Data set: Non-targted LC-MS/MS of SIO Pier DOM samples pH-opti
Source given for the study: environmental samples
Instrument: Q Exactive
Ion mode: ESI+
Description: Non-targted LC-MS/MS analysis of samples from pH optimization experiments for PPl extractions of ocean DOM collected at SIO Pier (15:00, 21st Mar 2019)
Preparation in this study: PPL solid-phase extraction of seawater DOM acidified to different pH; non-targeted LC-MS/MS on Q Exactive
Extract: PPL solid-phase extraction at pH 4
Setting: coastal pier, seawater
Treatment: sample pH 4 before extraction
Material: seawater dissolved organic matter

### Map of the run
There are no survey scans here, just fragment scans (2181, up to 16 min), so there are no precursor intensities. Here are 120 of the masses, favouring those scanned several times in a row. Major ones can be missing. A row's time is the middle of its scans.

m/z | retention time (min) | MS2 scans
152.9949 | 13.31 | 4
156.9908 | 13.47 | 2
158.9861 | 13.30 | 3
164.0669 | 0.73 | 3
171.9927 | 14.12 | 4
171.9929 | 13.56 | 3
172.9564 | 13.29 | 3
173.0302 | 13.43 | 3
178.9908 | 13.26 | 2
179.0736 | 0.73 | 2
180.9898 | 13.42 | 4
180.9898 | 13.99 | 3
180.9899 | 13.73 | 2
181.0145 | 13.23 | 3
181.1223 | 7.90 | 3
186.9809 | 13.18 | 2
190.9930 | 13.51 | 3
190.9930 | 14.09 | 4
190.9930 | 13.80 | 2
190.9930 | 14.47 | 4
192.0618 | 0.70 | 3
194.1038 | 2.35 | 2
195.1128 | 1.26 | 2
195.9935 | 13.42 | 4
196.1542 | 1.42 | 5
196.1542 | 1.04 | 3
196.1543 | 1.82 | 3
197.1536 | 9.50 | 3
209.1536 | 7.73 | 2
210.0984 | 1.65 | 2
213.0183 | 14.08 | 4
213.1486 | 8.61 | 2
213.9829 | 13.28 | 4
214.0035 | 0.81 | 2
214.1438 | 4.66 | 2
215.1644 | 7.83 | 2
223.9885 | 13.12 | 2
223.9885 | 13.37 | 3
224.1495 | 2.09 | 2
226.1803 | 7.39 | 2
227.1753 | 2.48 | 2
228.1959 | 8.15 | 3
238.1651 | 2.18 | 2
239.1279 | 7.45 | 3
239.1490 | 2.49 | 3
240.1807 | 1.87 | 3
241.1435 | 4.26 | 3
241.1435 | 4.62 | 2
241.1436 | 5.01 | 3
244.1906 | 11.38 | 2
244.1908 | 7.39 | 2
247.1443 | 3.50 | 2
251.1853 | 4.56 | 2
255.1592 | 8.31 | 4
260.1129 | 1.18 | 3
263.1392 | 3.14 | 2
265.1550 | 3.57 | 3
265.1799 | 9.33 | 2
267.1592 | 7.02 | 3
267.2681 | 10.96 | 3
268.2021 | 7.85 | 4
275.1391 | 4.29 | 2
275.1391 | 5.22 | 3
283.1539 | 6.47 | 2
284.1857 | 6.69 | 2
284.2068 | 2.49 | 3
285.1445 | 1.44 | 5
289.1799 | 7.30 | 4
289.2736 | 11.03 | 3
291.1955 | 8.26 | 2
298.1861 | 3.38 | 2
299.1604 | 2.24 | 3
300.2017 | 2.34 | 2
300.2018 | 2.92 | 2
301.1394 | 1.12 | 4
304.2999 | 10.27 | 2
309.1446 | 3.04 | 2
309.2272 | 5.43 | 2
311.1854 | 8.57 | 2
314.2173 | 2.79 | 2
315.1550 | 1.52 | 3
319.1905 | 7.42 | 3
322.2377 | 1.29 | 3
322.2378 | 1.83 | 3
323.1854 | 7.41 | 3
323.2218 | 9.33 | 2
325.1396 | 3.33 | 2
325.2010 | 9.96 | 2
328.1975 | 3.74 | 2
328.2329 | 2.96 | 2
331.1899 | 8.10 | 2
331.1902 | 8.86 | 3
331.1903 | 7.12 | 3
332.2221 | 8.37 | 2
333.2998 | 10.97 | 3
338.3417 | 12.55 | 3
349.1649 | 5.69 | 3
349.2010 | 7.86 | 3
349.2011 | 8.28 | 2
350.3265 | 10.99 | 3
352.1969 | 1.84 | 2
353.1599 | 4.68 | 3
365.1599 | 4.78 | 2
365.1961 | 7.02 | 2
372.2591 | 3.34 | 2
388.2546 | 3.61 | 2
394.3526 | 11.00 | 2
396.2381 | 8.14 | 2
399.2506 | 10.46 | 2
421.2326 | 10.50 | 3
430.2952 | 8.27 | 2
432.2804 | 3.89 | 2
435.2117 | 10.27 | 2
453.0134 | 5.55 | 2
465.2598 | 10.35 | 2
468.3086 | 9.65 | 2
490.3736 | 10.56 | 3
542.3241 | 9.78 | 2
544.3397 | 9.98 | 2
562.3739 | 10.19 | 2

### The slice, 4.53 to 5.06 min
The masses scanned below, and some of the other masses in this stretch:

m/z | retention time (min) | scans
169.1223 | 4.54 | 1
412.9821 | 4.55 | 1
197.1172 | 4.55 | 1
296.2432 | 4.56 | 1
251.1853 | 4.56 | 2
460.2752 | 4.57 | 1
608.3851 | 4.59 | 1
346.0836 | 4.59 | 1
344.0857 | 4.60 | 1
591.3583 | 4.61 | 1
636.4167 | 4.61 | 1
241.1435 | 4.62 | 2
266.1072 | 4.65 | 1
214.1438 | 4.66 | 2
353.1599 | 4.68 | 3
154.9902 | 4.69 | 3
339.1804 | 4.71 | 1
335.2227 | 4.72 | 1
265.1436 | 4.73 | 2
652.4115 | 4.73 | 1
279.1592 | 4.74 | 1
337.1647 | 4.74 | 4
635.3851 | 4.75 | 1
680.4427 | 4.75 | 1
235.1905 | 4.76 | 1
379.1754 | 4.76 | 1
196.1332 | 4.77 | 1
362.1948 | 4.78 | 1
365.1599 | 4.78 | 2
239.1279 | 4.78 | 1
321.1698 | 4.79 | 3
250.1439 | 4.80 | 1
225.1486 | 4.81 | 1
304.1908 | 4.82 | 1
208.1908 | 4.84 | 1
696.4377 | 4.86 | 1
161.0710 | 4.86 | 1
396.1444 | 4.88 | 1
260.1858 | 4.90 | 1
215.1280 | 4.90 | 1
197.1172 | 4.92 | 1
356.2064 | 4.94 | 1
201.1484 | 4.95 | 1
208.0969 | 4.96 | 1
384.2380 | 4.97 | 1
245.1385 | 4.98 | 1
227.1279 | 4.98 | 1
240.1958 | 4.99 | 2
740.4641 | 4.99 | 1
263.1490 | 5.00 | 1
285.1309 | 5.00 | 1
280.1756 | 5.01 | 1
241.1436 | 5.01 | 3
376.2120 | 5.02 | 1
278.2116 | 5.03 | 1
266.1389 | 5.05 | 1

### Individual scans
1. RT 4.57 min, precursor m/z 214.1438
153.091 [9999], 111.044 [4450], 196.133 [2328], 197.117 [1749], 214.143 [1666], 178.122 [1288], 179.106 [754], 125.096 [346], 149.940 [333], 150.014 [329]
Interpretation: Ion formula C11H20NO3+; adduct and structure open. Confidence 0.99.

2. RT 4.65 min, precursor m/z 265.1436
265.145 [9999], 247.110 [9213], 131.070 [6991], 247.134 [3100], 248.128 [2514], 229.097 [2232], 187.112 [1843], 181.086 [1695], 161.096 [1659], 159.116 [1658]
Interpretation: Precursor loses H2O to 247.134. Likely formula C15H20O4 ([M+H]+, ion C15H21O4+). Confidence 0.85.
Candidates, with the chance of each:
artemisinin, CC1CCC2C(C)C(=O)OC3OC4(C)CCC1C32OO4 as [M+H-H2O]+, p=16%
CC(=O)C(C)=CCC1C(C=C(C)C=O)OC(=O)C1C as [M+H]+, p=4%
none of these, p=80%

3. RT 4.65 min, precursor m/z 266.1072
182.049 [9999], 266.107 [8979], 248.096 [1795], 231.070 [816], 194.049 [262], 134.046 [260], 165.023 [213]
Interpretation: Precursor loses H2O to 248.096. Likely CSc1nc(NCC=C(C)CO)c2[nH]cnc2n1 (C11H15N5OS, [M+H]+). Confidence 0.80. Class: Imidazopyrimidines.
Candidates for C11H15N5OS [M+H]+, with the chance of each:
CSc1nc(NCC=C(C)CO)c2[nH]cnc2n1, p=80%
none of these, p=20%

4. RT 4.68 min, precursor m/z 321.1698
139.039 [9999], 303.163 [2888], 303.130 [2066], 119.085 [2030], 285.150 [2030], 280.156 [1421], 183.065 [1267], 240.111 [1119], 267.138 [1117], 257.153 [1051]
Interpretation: Ion formula C18H25O5+; adduct and structure open. Confidence 1.00.

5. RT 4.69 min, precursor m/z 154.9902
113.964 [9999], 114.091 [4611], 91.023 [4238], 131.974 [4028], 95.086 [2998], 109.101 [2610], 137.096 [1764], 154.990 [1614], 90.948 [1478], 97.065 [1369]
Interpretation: Probably not a sample metabolite as such: iron adduct ion, FeC4H7N2O+. A better scan would help confirm this. Confidence 0.90.

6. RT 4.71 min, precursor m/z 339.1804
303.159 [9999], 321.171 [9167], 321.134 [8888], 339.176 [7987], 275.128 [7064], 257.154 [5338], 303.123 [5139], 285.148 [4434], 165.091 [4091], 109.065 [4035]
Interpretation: Precursor loses H2O to 321.171, 2 H2O to 303.159, 3 H2O to 285.148. Small ions: 165.091 C10H13O2+, 109.065 C7H9O+. No formula scored well. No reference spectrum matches.

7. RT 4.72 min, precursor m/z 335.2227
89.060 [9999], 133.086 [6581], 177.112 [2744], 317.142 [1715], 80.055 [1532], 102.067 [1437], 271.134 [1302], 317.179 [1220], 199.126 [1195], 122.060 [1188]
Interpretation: Likely formula C20H30O4 ([M+H]+, ion C20H31O4+). Confidence 0.76.

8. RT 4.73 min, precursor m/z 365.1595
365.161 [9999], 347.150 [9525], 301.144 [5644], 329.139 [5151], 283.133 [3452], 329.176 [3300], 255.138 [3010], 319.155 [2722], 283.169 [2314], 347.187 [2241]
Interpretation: Precursor loses 2 H2O to 329.139, CH2O2 + H2O to 301.144. Likely formula C19H24O7 ([M+H]+, ion C19H25O7+). Confidence 0.85.

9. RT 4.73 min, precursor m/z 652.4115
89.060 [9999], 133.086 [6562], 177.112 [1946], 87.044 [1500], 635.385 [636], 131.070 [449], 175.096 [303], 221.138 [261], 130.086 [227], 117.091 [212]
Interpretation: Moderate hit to HO-PEG14-OH, C(COCCOCCOCCOCCO)OCCOCCOCCOCCOCCOCCOCCOCCOCCO; C28H58O15 as [M+NH4]+. The formula is firmer than the structure.

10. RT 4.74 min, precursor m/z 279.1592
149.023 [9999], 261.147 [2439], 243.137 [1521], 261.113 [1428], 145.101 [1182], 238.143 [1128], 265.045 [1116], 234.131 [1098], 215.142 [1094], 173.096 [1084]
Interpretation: Ion formula C16H23O4+; adduct and structure open. Confidence 1.00.

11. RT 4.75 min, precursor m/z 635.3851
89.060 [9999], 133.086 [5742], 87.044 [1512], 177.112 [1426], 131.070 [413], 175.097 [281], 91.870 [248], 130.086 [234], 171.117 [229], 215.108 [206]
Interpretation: Comes out with scan 9, and together they fit one molecule, C28H58O15, as [M+NH4]+ there and [M+H]+ here. Likely HO-PEG14-OH, OCCOCCOCCOCCOCCOCCOCCOCCOCCOCCOCCOCCOCCOCCO (C28H58O15, [M+H]+). Confidence 0.83.
Candidates for C28H58O15 [M+H]+, with the chance of each:
HO-PEG14-OH, OCCOCCOCCOCCOCCOCCOCCOCCOCCOCCOCCOCCOCCOCCO, p=83%
none of these, p=17%

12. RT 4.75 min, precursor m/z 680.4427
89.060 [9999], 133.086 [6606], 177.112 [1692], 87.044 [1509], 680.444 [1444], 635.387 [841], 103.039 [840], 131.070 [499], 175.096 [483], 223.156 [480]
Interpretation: Likely formula C30H62O15 ([M+NH4]+, ion C30H66NO15+). Confidence 0.87. Class: Organooxygen compounds.
Candidates for C30H62O15 [M+NH4]+, with the chance of each:
CCOCCOCCOCCOCCOCCOCCOCCOCCOCCOCCOCCOCCOCCOCCO, p=43%
OCCOCCOCCOCCOCCOCCOCCCCOCCOCCOCCOCCOCCOCCOCCO, p=17%
none of these, p=40%

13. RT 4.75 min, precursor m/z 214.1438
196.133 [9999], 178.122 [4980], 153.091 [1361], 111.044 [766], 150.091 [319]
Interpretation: Likely formula C11H19NO3 ([M+H]+, ion C11H20NO3+). Confidence 0.92.

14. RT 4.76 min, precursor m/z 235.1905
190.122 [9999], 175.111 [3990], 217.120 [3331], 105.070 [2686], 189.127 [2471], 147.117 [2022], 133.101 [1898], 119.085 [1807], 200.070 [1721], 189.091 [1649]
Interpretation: No formula scored well. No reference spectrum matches.

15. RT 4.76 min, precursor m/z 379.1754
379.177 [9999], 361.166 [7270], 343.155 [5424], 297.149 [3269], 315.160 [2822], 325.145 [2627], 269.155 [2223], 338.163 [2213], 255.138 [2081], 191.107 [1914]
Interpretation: Precursor loses 2 H2O to 343.155, CH2O2 + H2O to 315.160. Likely formula C20H26O7 ([M+H]+, ion C20H27O7+). Confidence 0.84.

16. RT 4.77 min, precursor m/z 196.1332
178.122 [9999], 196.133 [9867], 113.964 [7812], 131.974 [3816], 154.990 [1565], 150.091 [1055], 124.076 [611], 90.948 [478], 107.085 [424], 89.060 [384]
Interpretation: Precursor loses H2O to 178.122, C2H6O to 150.091. Ion formula C11H18NO2+; adduct and structure open.

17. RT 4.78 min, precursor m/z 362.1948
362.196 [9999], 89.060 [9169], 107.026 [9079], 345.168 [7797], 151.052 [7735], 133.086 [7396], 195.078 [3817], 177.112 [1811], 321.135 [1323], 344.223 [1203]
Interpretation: Precursor loses NH3 to 345.168. [M+NH4]+ of C14H29ClO7; best candidate, uncertain: OCCOCCOCCOCCOCCOCCOCCCl. Confidence 0.61.
Candidates for C14H29ClO7 [M+NH4]+, with the chance of each:
OCCOCCOCCOCCOCCOCCOCCCl, p=61%
none of these, p=39%

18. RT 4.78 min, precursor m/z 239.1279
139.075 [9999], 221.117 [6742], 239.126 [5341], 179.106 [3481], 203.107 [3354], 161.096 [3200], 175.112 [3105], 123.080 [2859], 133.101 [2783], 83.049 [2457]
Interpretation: Likely formula C13H18O4 ([M+H]+, ion C13H19O4+). Confidence 0.92.

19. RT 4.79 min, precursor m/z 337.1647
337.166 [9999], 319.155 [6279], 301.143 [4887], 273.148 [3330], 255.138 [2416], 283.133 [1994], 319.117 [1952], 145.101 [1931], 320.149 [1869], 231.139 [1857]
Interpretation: Precursor loses H2O to 319.155, 2 H2O to 301.143, 3 H2O to 283.133, CH2O2 + H2O to 273.148. Small ions: 145.101 C11H13+. No formula scored well. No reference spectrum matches.

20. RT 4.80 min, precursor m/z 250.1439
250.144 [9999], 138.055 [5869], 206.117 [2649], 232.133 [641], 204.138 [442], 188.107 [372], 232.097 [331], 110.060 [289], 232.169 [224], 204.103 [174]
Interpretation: Ion formula C14H20NO3+; adduct and structure open. Confidence 0.99.

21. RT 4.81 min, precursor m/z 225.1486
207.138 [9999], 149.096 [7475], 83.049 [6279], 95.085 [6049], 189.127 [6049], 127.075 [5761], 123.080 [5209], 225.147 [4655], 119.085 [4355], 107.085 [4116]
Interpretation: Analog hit: 7-methylidene-10-oxo-4-propan-2-ylundec-5-enoic acid | C=C(C=CC(CCC(=O)O)C(C)C)CCC(C)=O | [M+H]+ | delta -28.0313 | -C2H4. 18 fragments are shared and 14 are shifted. Likely C13H20O3, observed as [M+H]+. The formula is firmer than the structure.

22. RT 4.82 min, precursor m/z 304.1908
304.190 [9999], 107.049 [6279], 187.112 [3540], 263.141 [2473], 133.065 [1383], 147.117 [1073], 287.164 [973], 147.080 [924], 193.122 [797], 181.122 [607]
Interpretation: Ion formula C18H26NO3+; adduct and structure open. Confidence 0.99.

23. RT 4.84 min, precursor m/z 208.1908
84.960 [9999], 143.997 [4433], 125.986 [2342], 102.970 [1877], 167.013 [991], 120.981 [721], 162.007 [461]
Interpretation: Ion formula probably C10H26NO3+. This spectrum alone may not be enough to confirm it. Much of the strong signal is not assigned to this ion.

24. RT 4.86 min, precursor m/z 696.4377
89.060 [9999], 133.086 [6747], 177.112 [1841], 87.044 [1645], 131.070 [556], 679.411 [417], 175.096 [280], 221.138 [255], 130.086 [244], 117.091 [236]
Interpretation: Likely HO-PEG15-OH, OCCOCCOCCOCCOCCOCCOCCOCCOCCOCCOCCOCCOCCOCCOCCO (C30H62O16, [M+NH4]+). Confidence 0.89.
Candidates for C30H62O16 [M+NH4]+, with the chance of each:
HO-PEG15-OH, OCCOCCOCCOCCOCCOCCOCCOCCOCCOCCOCCOCCOCCOCCOCCO, p=89%
none of these, p=11%

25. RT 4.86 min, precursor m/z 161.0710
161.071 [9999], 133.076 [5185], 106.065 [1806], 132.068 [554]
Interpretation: Likely formula C9H8N2O ([M+H]+, ion C9H9N2O+). Confidence 1.00.
Candidates for C9H8N2O [M+H]+, with the chance of each:
N-(1H-indol-3-yl)formamide, O=CNc1c[nH]c2ccccc12, p=20%
4-(1,3-oxazol-5-yl)aniline, Nc1ccc(-c2cnco2)cc1, p=4%
none of these, p=76%

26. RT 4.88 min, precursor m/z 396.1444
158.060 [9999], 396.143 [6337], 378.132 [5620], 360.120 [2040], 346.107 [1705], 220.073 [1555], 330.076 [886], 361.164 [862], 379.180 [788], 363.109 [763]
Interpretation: Likely formula C22H21NO6 ([M+H]+, ion C22H22NO6+). Confidence 0.89.

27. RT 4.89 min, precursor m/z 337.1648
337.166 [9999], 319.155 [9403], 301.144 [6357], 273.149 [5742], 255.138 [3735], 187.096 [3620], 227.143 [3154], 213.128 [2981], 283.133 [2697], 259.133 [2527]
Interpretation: Likely formula C18H24O6 ([M+H]+, ion C18H25O6+). Confidence 0.92.

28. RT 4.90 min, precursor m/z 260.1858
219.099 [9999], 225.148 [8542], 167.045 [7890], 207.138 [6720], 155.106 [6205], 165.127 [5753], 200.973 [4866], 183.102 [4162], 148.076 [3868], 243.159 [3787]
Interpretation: Precursor loses NH3 to 243.159, H2O + NH3 to 225.148. Ion formula probably C13H26NO4+. Confidence 0.65.

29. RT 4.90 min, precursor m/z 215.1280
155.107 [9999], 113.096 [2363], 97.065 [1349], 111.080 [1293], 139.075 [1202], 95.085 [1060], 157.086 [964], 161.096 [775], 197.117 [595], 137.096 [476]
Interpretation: Precursor loses C2H4O2 to 155.107. [M+H]+ of C11H18O4; best candidate, uncertain: 8,10-dioxoundecanoic acid, CC(=O)CC(=O)CCCCCCC(=O)O. Confidence 0.60.
Candidates for C11H18O4 [M+H]+, with the chance of each:
8,10-dioxoundecanoic acid, CC(=O)CC(=O)CCCCCCC(=O)O, p=60%
6,8-dioxononyl acetate, CC(=O)CC(=O)CCCCCOC(C)=O, p=3%
none of these, p=37%

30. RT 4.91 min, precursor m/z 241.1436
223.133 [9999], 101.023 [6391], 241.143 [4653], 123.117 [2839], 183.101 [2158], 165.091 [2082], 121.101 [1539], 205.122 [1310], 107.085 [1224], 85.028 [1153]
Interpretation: Likely formula C13H20O4 ([M+H]+, ion C13H21O4+). Confidence 0.95.

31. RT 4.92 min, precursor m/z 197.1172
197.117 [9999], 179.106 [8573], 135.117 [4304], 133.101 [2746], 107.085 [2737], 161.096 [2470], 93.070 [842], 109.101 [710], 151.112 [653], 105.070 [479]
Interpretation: Appears at about the same time as scan 29, and the two masses fit one molecule, C11H18O4, as [M+H]+ there and [M+H-H2O]+ here. From this scan alone: [M+H]+ of Loliolide (C11H16O3); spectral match. CC1(C)CC(O)CC2(C)OC(=O)C=C12

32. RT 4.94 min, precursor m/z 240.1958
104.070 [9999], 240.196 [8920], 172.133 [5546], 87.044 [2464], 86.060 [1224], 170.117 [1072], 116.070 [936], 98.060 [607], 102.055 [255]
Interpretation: Ion formula C14H26NO2+; adduct and structure open. Confidence 1.00.

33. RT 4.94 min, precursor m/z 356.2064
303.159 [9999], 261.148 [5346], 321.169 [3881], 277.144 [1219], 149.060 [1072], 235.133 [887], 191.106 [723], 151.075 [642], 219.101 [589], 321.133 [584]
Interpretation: Precursor loses H2O + NH3 to 321.169. Likely formula C18H26O6 ([M+NH4]+, ion C18H30NO6+). Confidence 0.90.

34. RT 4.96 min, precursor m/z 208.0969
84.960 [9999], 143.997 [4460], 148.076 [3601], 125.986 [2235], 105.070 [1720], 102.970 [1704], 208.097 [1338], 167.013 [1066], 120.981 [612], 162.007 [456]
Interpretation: Precursor loses C2H4O2 to 148.076. Likely formula C11H13NO3 ([M+H]+, ion C11H14NO3+). Much of the strong signal is not assigned to this ion.

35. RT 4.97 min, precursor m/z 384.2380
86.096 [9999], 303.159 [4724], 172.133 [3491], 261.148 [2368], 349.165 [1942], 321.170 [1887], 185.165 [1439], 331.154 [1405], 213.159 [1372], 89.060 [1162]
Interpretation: Ion formula probably C20H34NO6+. Confidence 0.65.

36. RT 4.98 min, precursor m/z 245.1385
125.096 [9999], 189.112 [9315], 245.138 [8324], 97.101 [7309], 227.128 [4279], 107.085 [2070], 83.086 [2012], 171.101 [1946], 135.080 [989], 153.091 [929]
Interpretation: Ion formula C12H21O5+; adduct and structure open. Confidence 0.98.

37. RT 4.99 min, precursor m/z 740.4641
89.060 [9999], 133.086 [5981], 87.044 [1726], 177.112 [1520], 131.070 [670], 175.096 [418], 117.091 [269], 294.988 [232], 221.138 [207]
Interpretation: Likely HO-PEG16-OH, OCCOCCOCCOCCOCCOCCOCCOCCOCCOCCOCCOCCOCCOCCOCCOCCO (C32H66O17, [M+NH4]+). Confidence 0.83. Class: Organooxygen compounds.
Candidates for C32H66O17 [M+NH4]+, with the chance of each:
HO-PEG16-OH, OCCOCCOCCOCCOCCOCCOCCOCCOCCOCCOCCOCCOCCOCCOCCOCCO, p=83%
none of these, p=17%

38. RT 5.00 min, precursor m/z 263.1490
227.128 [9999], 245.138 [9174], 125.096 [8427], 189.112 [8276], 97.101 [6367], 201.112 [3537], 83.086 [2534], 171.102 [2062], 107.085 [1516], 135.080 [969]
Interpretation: Precursor loses H2O to 245.138, 2 H2O to 227.128, C6H12O6 to 83.086. [M+H]+ of C12H22O6; a weak lead is bis(2-hydroxyethyl) octanedioate, O=C(CCCCCCC(=O)OCCO)OCCO or something close to it. Confidence 0.50.
Candidates for C12H22O6 [M+H]+, with the chance of each:
bis(2-hydroxyethyl) octanedioate, O=C(CCCCCCC(=O)OCCO)OCCO, p=27%
none of these, p=73%

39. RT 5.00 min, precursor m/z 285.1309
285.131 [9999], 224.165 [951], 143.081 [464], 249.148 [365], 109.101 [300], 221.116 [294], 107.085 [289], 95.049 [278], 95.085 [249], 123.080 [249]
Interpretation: Comes out with scan 38, and together they fit one molecule, C12H22O6, as [M+H]+ there and [M+Na]+ here. The ion is then C12H22NaO6+.

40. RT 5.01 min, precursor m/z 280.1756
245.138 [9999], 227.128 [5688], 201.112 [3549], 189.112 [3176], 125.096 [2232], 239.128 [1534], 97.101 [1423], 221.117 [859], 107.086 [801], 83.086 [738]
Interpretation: Appears at about the same time as scan 38, and the two masses fit one molecule, C12H22O6, as [M+H]+ there and [M+NH4]+ here. Precursor loses H2O + NH3 to 245.138, C3H9NO2 to 189.112. A weak lead: MG 9:1;O2, C12H22O6, [M+NH4]+. Confidence 0.55.

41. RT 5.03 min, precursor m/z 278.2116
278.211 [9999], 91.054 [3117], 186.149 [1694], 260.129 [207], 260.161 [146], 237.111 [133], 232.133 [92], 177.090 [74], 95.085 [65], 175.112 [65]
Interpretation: Likely formula C17H28NO2 ([M]+, ion C17H28NO2+). Confidence 0.90.
Candidates, with the chance of each:
C[N+](C)(CCCCCCCC(=O)O)Cc1ccccc1 as [M]+ (in silico), p=18%
10-(benzylamino)decanoic acid, O=C(O)CCCCCCCCCNCc1ccccc1 as [M+H]+, p=4%
none of these, p=78%

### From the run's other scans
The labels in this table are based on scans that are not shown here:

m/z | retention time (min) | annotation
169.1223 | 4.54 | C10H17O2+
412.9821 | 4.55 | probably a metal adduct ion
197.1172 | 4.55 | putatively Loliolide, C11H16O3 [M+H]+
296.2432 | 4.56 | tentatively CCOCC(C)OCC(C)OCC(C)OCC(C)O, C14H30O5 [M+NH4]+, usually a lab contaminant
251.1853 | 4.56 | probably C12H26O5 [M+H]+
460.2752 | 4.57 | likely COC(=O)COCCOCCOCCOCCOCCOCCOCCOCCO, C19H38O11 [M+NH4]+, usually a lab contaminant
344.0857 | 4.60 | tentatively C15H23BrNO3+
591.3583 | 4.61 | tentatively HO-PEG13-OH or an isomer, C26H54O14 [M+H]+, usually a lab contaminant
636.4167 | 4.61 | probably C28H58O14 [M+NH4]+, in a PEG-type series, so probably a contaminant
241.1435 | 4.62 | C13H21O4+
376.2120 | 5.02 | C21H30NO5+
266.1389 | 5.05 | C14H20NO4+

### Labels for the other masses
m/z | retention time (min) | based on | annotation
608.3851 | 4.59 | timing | probably [M+NH4]+ of the molecule that gives 591.3583 (tentatively HO-PEG13-OH or an isomer), usually a lab contaminant
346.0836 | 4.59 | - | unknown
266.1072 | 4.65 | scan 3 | likely CSc1nc(NCC=C(C)CO)c2[nH]cnc2n1, C11H15N5OS [M+H]+
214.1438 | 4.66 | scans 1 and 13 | probably C11H19NO3 [M+H]+
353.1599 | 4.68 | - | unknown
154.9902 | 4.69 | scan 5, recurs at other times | probably an iron adduct ion (perhaps background, or a peak's tail)
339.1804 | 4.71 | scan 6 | unknown
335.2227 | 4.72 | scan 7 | probably C20H30O4 [M+H]+
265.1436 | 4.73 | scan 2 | probably C15H20O4 [M+H]+
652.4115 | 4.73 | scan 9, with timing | probably [M+NH4]+ of the molecule that gives 635.3851 (likely HO-PEG14-OH), usually a lab contaminant
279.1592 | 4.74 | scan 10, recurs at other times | C16H23O4+ (perhaps background, or a peak's tail)
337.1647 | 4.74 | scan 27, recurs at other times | probably C18H24O6 [M+H]+ (perhaps background, or a peak's tail)
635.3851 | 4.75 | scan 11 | likely HO-PEG14-OH, C28H58O15 [M+H]+, usually a lab contaminant
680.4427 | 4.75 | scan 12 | probably C30H62O15 [M+NH4]+, in a PEG-type series, so probably a contaminant
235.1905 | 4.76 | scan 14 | unknown
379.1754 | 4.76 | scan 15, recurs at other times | probably C20H26O7 [M+H]+ (perhaps background, or a peak's tail)
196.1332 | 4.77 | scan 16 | probably C11H18NO2+
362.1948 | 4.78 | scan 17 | tentatively OCCOCCOCCOCCOCCOCCOCCCl, C14H29ClO7 [M+NH4]+, usually a lab contaminant
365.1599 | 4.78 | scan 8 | probably C19H24O7 [M+H]+
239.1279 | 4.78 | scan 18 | probably C13H18O4 [M+H]+
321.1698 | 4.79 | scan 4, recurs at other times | C18H25O5+ (perhaps background, or a peak's tail)
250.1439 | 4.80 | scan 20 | C14H20NO3+
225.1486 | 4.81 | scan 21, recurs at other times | probably C13H20O3 [M+H]+ (perhaps background, or a peak's tail)
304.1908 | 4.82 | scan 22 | C18H26NO3+
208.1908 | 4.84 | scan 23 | tentatively C10H26NO3+ (the spectrum may be mixed)
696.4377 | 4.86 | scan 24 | likely HO-PEG15-OH, C30H62O16 [M+NH4]+, usually a lab contaminant
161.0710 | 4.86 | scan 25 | probably C9H8N2O [M+H]+
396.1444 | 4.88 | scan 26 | probably C22H21NO6 [M+H]+
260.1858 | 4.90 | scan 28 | tentatively C13H26NO4+
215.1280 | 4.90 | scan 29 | tentatively 8,10-dioxoundecanoic acid, C11H18O4 [M+H]+
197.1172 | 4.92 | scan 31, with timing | putatively Loliolide, C11H16O3 [M+H]+, though it may just be [M+H-H2O]+ of the molecule that gives 215.1280 (tentatively 8,10-dioxoundecanoic acid)
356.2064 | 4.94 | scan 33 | probably C18H26O6 [M+NH4]+
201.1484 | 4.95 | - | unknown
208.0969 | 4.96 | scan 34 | probably C11H13NO3 [M+H]+ (the spectrum may be mixed)
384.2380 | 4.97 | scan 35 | tentatively C20H34NO6+
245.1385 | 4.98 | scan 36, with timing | probably [M+H-H2O]+ of the molecule that gives 263.1490 (tentatively bis(2-hydroxyethyl) octanedioate or an isomer), usually a lab contaminant
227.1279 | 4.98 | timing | probably [M+H-2H2O]+ of the molecule that gives 263.1490 (tentatively bis(2-hydroxyethyl) octanedioate or an isomer), usually a lab contaminant
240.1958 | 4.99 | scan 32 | C14H26NO2+
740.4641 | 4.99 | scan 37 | likely HO-PEG16-OH, C32H66O17 [M+NH4]+, usually a lab contaminant
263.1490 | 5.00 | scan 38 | tentatively bis(2-hydroxyethyl) octanedioate or an isomer, C12H22O6 [M+H]+, usually a lab contaminant
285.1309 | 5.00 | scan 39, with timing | probably [M+Na]+ of the molecule that gives 263.1490 (tentatively bis(2-hydroxyethyl) octanedioate or an isomer), usually a lab contaminant
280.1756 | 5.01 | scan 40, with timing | probably [M+NH4]+ of the molecule that gives 263.1490 (tentatively bis(2-hydroxyethyl) octanedioate or an isomer), usually a lab contaminant
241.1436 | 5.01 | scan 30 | probably C13H20O4 [M+H]+
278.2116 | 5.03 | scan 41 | probably C17H28NO2 [M]+

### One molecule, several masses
- At 4.61 min, 2 masses probably come from one molecule, tentatively HO-PEG13-OH or an isomer (C26H54O14), usually a lab contaminant: 591.3583 [M+H]+ and 608.3851 [M+NH4]+.
- At 4.75 min, 2 masses probably come from one molecule, likely HO-PEG14-OH (C28H58O15), usually a lab contaminant: 635.3851 [M+H]+ and 652.4115 [M+NH4]+.
- At 5.00 min, 5 masses probably come from one molecule, tentatively bis(2-hydroxyethyl) octanedioate or an isomer (C12H22O6), usually a lab contaminant: 263.1490 [M+H]+, 285.1309 [M+Na]+, 280.1756 [M+NH4]+, 245.1385 [M+H-H2O]+ and 227.1279 [M+H-2H2O]+.